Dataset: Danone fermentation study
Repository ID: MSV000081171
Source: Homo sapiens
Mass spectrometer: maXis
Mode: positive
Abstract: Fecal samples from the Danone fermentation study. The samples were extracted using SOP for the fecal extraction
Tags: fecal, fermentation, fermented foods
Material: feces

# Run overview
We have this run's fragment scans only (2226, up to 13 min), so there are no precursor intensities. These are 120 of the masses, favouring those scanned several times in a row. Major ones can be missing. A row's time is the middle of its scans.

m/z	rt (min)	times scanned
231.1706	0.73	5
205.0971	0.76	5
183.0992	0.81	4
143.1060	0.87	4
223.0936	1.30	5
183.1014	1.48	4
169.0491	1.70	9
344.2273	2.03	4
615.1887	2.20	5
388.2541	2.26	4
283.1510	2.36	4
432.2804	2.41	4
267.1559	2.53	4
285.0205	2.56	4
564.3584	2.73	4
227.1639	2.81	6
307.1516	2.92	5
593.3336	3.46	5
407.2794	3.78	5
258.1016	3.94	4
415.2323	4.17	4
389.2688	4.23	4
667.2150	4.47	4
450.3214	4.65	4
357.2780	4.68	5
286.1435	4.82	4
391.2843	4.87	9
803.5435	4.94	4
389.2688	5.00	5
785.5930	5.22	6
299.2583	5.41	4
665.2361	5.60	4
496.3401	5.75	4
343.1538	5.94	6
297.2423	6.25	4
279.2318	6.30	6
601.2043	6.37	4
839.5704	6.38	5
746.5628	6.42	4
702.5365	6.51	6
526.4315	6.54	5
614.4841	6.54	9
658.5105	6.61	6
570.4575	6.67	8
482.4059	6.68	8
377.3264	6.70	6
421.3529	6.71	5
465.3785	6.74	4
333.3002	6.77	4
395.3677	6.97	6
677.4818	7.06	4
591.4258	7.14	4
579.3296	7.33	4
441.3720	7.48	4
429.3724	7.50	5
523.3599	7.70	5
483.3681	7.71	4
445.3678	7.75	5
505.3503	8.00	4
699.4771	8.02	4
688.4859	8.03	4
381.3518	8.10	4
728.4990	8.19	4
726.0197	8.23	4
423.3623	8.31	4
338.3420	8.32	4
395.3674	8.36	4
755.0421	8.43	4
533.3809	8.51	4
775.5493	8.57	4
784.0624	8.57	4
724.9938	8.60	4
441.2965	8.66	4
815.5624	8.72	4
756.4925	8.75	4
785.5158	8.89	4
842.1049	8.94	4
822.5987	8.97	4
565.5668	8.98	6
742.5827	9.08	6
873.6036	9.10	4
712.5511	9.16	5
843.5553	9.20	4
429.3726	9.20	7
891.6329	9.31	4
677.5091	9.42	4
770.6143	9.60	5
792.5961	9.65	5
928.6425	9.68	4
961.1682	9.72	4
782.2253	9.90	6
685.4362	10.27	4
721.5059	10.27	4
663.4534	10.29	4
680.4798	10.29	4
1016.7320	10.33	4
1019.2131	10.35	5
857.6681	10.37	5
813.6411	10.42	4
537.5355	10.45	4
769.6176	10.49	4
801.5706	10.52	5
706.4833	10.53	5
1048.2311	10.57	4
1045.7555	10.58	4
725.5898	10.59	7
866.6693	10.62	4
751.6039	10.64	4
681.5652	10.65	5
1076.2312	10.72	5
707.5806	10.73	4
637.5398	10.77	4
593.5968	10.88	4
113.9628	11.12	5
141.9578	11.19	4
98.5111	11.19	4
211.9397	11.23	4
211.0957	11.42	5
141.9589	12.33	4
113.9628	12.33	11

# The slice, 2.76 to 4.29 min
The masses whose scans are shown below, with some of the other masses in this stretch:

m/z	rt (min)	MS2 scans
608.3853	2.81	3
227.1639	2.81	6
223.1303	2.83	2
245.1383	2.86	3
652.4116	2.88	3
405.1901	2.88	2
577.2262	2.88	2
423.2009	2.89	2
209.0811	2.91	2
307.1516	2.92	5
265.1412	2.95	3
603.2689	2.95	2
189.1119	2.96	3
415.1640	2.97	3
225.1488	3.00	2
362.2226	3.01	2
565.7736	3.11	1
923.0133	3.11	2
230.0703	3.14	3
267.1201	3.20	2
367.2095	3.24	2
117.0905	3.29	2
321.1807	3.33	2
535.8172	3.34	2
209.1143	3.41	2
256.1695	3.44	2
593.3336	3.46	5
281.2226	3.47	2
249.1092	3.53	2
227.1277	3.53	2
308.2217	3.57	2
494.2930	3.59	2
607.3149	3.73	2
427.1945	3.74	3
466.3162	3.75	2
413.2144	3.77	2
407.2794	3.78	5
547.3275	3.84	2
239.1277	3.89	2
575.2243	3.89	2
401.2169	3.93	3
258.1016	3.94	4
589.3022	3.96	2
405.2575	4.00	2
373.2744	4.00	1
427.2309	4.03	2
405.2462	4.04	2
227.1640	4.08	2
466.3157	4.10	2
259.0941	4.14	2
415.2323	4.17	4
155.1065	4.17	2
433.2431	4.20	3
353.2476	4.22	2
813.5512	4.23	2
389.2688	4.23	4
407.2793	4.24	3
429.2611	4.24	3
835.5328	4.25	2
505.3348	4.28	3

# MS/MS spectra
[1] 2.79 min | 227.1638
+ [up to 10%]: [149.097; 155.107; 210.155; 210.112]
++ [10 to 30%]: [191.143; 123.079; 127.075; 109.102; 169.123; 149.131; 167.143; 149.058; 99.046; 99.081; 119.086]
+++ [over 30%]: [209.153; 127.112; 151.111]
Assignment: C13H23O3+; most likely C13H22O3 as [M+H]+. No structure assigned. (p = 0.91).
Peak assignments:
209.153 = C13H21O2+ loss of H2O
191.143 = C13H19O+ loss of 2 H2O
167.143 = C11H19O+ loss of C2H4O2
155.107 = C9H15O2+ loss of C4H8O
151.111 = C10H15O+ loss of C3H8O2
149.131 = C11H17+ loss of C2H6O3
127.112 = C8H15O+
127.075 = C7H11O2+
119.086 = C9H11+
99.081 = C6H11O+

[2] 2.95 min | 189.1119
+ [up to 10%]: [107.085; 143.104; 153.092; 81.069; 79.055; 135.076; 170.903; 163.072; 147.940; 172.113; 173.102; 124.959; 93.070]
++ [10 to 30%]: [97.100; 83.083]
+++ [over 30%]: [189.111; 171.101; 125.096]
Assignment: [M+H]+, C9H16O4, O=C(O)CCCCCCCC(=O)O, Azelaic acid [level 2] Shorthand FA 9:1;O2. (Fatty Acyls).
Peak assignments:
189.111 = precursor
171.101 = C9H15O3+ loss of H2O
125.096 = C8H13O+ loss of CH2O2 + H2O
107.085 = C8H11+
97.100 = C7H13+ loss of C2H4O4

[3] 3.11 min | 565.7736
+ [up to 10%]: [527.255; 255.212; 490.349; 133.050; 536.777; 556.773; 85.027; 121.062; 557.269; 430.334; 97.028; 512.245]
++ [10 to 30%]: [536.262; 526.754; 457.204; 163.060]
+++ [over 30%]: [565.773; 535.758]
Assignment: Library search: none. No formula scored well. Fragments with one fitting formula: 97.028 C5H5O2+.

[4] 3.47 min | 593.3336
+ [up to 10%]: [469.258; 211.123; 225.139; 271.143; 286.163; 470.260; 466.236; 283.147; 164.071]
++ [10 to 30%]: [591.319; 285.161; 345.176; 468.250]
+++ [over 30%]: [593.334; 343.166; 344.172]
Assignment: C33H45N4O6+; most likely C33H44N4O6 as [M+H]+. No structure assigned. (p = 0.86). Class: Tetrapyrroles and derivatives.
Peak assignments:
593.334 = precursor
469.258 = C28H37O6+
468.250 = C31H34NO3+
344.172 = C19H24N2O4+•
343.166 = C22H21N3O+•
Chance of each structure for C33H44N4O6 [M+H]+:
CCC1=C(C)C(=O)NC1CC1=NC(=Cc2[nH]c(CC3NC(=O)C(CC)C3C)c(C)c2CCC(=O)O)C(CCC(=O)O)=C1C (in silico) (12%)
CCC=C(C)C(Cc1[nH]c(C=C2N=C(CC3NC(=O)C(C)=C3CC)C(C)=C2CCC(=O)O)c(CCC(=O)O)c1C)NC=O (4%)
none of these (84%)

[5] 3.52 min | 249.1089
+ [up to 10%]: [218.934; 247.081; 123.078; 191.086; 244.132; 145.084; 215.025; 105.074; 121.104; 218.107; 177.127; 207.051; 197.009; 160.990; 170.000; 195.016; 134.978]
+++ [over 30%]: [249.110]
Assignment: Ion formula probably C12H18NaO4+. A better scan would help confirm this.

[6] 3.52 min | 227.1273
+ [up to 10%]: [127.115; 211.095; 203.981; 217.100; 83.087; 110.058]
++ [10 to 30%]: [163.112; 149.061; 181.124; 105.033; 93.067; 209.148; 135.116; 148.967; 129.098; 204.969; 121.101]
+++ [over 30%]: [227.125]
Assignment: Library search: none. No formula scored well. Mass differences fit CH2O2 + H2O to 163.112. Fragments with one fitting formula: 135.116 C10H15+.

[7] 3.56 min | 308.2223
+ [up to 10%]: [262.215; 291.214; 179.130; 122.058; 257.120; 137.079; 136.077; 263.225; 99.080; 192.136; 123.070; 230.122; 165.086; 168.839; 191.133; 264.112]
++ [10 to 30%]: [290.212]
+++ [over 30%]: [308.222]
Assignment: Ion formula C18H30NO3+; adduct and structure open. A better scan would help confirm this.

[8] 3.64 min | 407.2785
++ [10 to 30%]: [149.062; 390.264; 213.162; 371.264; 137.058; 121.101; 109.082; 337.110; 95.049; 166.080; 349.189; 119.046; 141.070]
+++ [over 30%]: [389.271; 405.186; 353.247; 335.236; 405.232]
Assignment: C24H39O5+; most likely C24H38O5 as [M+H]+. No structure assigned.

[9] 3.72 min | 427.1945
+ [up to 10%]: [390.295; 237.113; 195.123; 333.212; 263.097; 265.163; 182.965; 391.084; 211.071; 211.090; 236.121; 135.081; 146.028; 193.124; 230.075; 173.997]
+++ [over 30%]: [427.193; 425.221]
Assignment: Ion formula probably C19H32NaO9+. This ion alone may not settle the call.

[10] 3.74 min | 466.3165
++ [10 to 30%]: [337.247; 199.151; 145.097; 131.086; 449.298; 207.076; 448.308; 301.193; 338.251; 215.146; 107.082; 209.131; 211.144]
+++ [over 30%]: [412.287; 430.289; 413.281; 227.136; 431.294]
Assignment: C26H44NO6+; most likely C26H43NO6 as [M+H]+. No structure assigned.

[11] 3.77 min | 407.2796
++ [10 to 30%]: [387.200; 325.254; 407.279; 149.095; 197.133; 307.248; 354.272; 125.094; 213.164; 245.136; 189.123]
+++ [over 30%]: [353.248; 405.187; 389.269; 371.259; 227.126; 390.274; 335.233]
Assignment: C24H39O5+; most likely C24H38O5 as [M+H]+. No structure assigned.

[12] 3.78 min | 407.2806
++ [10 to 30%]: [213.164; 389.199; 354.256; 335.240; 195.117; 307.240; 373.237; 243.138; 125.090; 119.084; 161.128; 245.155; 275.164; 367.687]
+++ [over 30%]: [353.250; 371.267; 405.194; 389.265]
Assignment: Ion formula C24H39O5+; adduct and structure open. A better scan would help confirm this.

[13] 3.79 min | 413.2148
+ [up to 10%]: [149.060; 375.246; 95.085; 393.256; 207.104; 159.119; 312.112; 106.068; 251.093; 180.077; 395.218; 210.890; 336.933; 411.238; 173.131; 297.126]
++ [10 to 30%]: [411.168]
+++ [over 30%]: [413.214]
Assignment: Ion formula probably C19H34NaO8+. This ion alone may not settle the call.

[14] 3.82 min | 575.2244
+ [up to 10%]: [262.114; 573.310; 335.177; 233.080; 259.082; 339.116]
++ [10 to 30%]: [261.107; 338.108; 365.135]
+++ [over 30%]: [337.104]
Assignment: Ion formula probably C31H36NaO9+. (p = 0.60).
Peak assignments:
365.135 = C20H22NaO5+

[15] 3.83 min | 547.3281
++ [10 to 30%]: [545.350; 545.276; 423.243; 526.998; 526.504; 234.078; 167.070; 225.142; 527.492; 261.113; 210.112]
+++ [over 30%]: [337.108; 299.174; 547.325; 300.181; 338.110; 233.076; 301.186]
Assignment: Ion formula probably C32H43N4O4+. A better scan would help confirm this.

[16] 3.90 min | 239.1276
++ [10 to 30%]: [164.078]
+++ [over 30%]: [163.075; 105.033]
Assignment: C13H19O4+; most likely C13H18O4 as [M+H]+. No structure assigned. (p = 1.00). Class: Benzene and substituted derivatives.
Peak assignments:
163.075 = C10H11O2+ loss of C3H8O2
105.033 = C7H5O+
Chance of each structure for C13H18O4 [M+H]+:
1-(2-hydroxypropoxy)propan-2-yl benzoate, CC(O)COCC(C)OC(=O)c1ccccc1 (19%)
1-(1-hydroxypropan-2-yloxy)propan-2-yl benzoate, CC(CO)OCC(C)OC(=O)c1ccccc1 (9%)
2-(2-hydroxypropoxy)propyl benzoate, CC(O)COC(C)COC(=O)c1ccccc1 (8%)
3-(3-hydroxypropoxy)propyl benzoate, O=C(OCCCOCCCO)c1ccccc1 (6%)
2-(1-hydroxypropan-2-yloxy)propyl benzoate, CC(CO)OC(C)COC(=O)c1ccccc1 (4%)
none of these (54%)

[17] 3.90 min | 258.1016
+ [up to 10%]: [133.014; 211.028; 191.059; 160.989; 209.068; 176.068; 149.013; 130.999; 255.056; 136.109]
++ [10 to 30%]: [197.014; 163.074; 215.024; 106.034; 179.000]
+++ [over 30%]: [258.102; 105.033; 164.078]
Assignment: Probably not a sample metabolite as such: calcium adduct ion, CaC10H20NO4+. (p = 0.52)

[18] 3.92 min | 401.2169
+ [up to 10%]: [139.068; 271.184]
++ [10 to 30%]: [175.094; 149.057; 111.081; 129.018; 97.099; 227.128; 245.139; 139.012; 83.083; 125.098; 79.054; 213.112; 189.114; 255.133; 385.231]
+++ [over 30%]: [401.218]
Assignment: Ion formula probably C20H33O8+. A better scan would help confirm this.

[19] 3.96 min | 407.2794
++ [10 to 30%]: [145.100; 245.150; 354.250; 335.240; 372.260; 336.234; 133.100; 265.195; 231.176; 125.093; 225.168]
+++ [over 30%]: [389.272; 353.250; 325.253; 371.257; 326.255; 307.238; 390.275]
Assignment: C24H39O5+; most likely C24H38O5 as [M+H]+. No structure assigned.

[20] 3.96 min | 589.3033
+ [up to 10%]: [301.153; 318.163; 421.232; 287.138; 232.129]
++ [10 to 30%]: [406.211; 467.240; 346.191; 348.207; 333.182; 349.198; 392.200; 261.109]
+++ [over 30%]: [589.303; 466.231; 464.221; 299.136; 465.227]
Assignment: C33H41N4O6+; most likely C33H40N4O6 as [M+H]+. No structure assigned. (p = 0.93). Class: Tetrapyrroles and derivatives.
Peak assignments:
589.303 = precursor
466.231 = C26H32N3O5+
465.227 = C28H33O6+
464.221 = C31H30NO3+
421.232 = C22H33N2O6+
406.211 = C24H28N3O3+
392.200 = C28H26NO+
349.198 = C18H27N3O4+•
346.191 = C22H24N3O+
333.182 = C21H23N3O+•
301.153 = C17H21N2O3+
299.136 = C14H21NO6+•
287.138 = C16H19N2O3+
261.109 = C13H15N3O3+•
Chance of each structure for C33H40N4O6 [M+H]+:
CC=C1C(=CC2=NC(=Cc3[nH]c(CC4NC(=O)C(CC)=C4C)c(C)c3CCC(=O)O)C(CCC(=O)O)=C2C)NC(=O)C1C (in silico) (12%)
none of these (88%)

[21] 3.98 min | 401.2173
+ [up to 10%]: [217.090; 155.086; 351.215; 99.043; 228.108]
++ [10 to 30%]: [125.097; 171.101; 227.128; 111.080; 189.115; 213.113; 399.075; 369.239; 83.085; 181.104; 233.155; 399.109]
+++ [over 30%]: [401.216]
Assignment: Ion formula probably C20H33O8+. A better scan would help confirm this.

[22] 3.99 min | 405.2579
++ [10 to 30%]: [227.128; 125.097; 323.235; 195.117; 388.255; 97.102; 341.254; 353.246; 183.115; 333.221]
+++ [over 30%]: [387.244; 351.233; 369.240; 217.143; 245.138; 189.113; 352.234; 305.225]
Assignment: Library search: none. No formula scored well.

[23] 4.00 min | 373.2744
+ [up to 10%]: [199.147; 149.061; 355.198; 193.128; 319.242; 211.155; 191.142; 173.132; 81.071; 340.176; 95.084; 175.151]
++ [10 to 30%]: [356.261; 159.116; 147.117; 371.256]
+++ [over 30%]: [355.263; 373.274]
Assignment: Ion formula C24H37O3+; adduct and structure open. (p = 0.96). Class: Steroids and steroid derivatives.
Peak assignments:
373.274 = precursor
355.263 = C24H35O2+ loss of H2O
319.242 = C24H31+ loss of 3 H2O
199.147 = C15H19+
191.142 = C13H19O+
173.132 = C13H17+
159.116 = C12H15+
147.117 = C11H15+
95.084 = C7H11+

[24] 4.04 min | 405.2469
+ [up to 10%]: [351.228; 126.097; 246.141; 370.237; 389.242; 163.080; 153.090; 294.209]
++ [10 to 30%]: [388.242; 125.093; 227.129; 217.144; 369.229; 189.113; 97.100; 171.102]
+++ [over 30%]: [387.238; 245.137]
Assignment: Ion formula probably C20H37O8+. A better scan would help confirm this.

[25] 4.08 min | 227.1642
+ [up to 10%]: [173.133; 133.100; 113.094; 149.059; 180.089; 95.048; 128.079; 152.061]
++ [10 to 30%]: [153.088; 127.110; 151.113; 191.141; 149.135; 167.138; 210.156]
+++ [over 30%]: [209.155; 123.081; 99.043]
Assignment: Ion formula probably C13H23O3+.

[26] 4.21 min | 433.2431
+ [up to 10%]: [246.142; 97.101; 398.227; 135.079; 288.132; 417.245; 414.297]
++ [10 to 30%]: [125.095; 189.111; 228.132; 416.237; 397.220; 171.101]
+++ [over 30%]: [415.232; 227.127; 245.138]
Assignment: Ion formula probably C21H37O9+.
Peak assignments:
415.232 = C21H35O8+ loss of H2O
397.220 = C21H33O7+ loss of 2 H2O
245.138 = C12H21O5+
227.127 = C12H19O4+
189.111 = C9H17O4+
171.101 = C9H15O3+
125.095 = C8H13O+
97.101 = C7H13+

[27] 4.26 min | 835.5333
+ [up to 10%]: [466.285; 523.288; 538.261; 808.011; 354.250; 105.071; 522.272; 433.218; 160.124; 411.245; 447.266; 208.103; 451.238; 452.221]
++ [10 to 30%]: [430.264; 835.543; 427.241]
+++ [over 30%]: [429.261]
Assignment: Ion formula C48H76NaO10+; adduct and structure open. (p = 0.93).
Peak assignments:
523.288 = C28H43O9+
447.266 = C33H35O+
433.218 = C22H34NaO7+
429.261 = C26H37O5+
427.241 = C33H31+

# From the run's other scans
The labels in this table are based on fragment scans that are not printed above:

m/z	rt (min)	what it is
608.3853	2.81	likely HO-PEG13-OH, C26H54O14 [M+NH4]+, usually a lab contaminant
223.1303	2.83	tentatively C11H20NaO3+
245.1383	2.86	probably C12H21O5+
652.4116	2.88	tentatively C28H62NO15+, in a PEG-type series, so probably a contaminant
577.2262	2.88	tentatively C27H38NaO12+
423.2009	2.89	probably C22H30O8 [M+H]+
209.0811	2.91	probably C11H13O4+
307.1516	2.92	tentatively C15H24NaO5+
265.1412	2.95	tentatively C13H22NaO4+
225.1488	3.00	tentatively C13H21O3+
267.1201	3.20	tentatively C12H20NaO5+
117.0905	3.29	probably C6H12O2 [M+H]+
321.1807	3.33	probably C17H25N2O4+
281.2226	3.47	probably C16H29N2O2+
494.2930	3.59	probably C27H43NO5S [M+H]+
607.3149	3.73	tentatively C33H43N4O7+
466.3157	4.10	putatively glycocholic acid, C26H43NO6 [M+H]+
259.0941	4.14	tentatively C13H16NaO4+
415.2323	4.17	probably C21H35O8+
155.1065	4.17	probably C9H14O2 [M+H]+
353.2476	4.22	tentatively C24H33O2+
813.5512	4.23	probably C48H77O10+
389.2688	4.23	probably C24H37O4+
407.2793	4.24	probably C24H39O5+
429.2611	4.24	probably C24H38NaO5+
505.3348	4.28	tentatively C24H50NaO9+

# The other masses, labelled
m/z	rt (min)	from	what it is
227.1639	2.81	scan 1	probably C13H22O3 [M+H]+
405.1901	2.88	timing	probably [M+H-H2O]+ of the molecule that gives 423.2009 (C22H30O8)
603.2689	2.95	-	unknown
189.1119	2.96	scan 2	putatively Azelaic acid, C9H16O4 [M+H]+
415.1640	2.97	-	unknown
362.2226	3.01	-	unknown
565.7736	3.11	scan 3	unknown
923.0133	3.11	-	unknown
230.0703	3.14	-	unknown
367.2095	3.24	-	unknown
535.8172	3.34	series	likely a PEG-type polymer or detergent, one of a series 44.026 Da apart in neutral mass
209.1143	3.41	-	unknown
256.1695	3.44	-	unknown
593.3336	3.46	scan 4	probably C33H44N4O6 [M+H]+
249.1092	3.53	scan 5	tentatively C12H18NaO4+
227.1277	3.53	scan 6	unknown
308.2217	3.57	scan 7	probably C18H30NO3+
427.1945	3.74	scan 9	tentatively C19H32NaO9+
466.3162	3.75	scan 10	probably C26H43NO6 [M+H]+
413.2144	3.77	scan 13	tentatively C19H34NaO8+
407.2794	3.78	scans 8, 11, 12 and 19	probably C24H38O5 [M+H]+
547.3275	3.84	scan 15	tentatively C32H43N4O4+
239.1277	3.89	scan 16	probably C13H18O4 [M+H]+
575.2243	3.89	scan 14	tentatively C31H36NaO9+
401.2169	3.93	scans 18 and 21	tentatively C20H33O8+
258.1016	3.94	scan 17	probably a calcium adduct ion
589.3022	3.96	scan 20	probably C33H40N4O6 [M+H]+
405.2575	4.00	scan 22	unknown
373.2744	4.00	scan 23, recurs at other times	C24H37O3+ (perhaps background, or a peak's tail)
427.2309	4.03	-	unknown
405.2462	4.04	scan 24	tentatively C20H37O8+
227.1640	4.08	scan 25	tentatively C13H23O3+
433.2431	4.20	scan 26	tentatively C21H37O9+
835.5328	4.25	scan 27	C48H76NaO10+

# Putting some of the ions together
- At 2.89 min, 2 masses probably come from one molecule, C22H30O8: 423.2009 [M+H]+ and 405.1901 [M+H-H2O]+.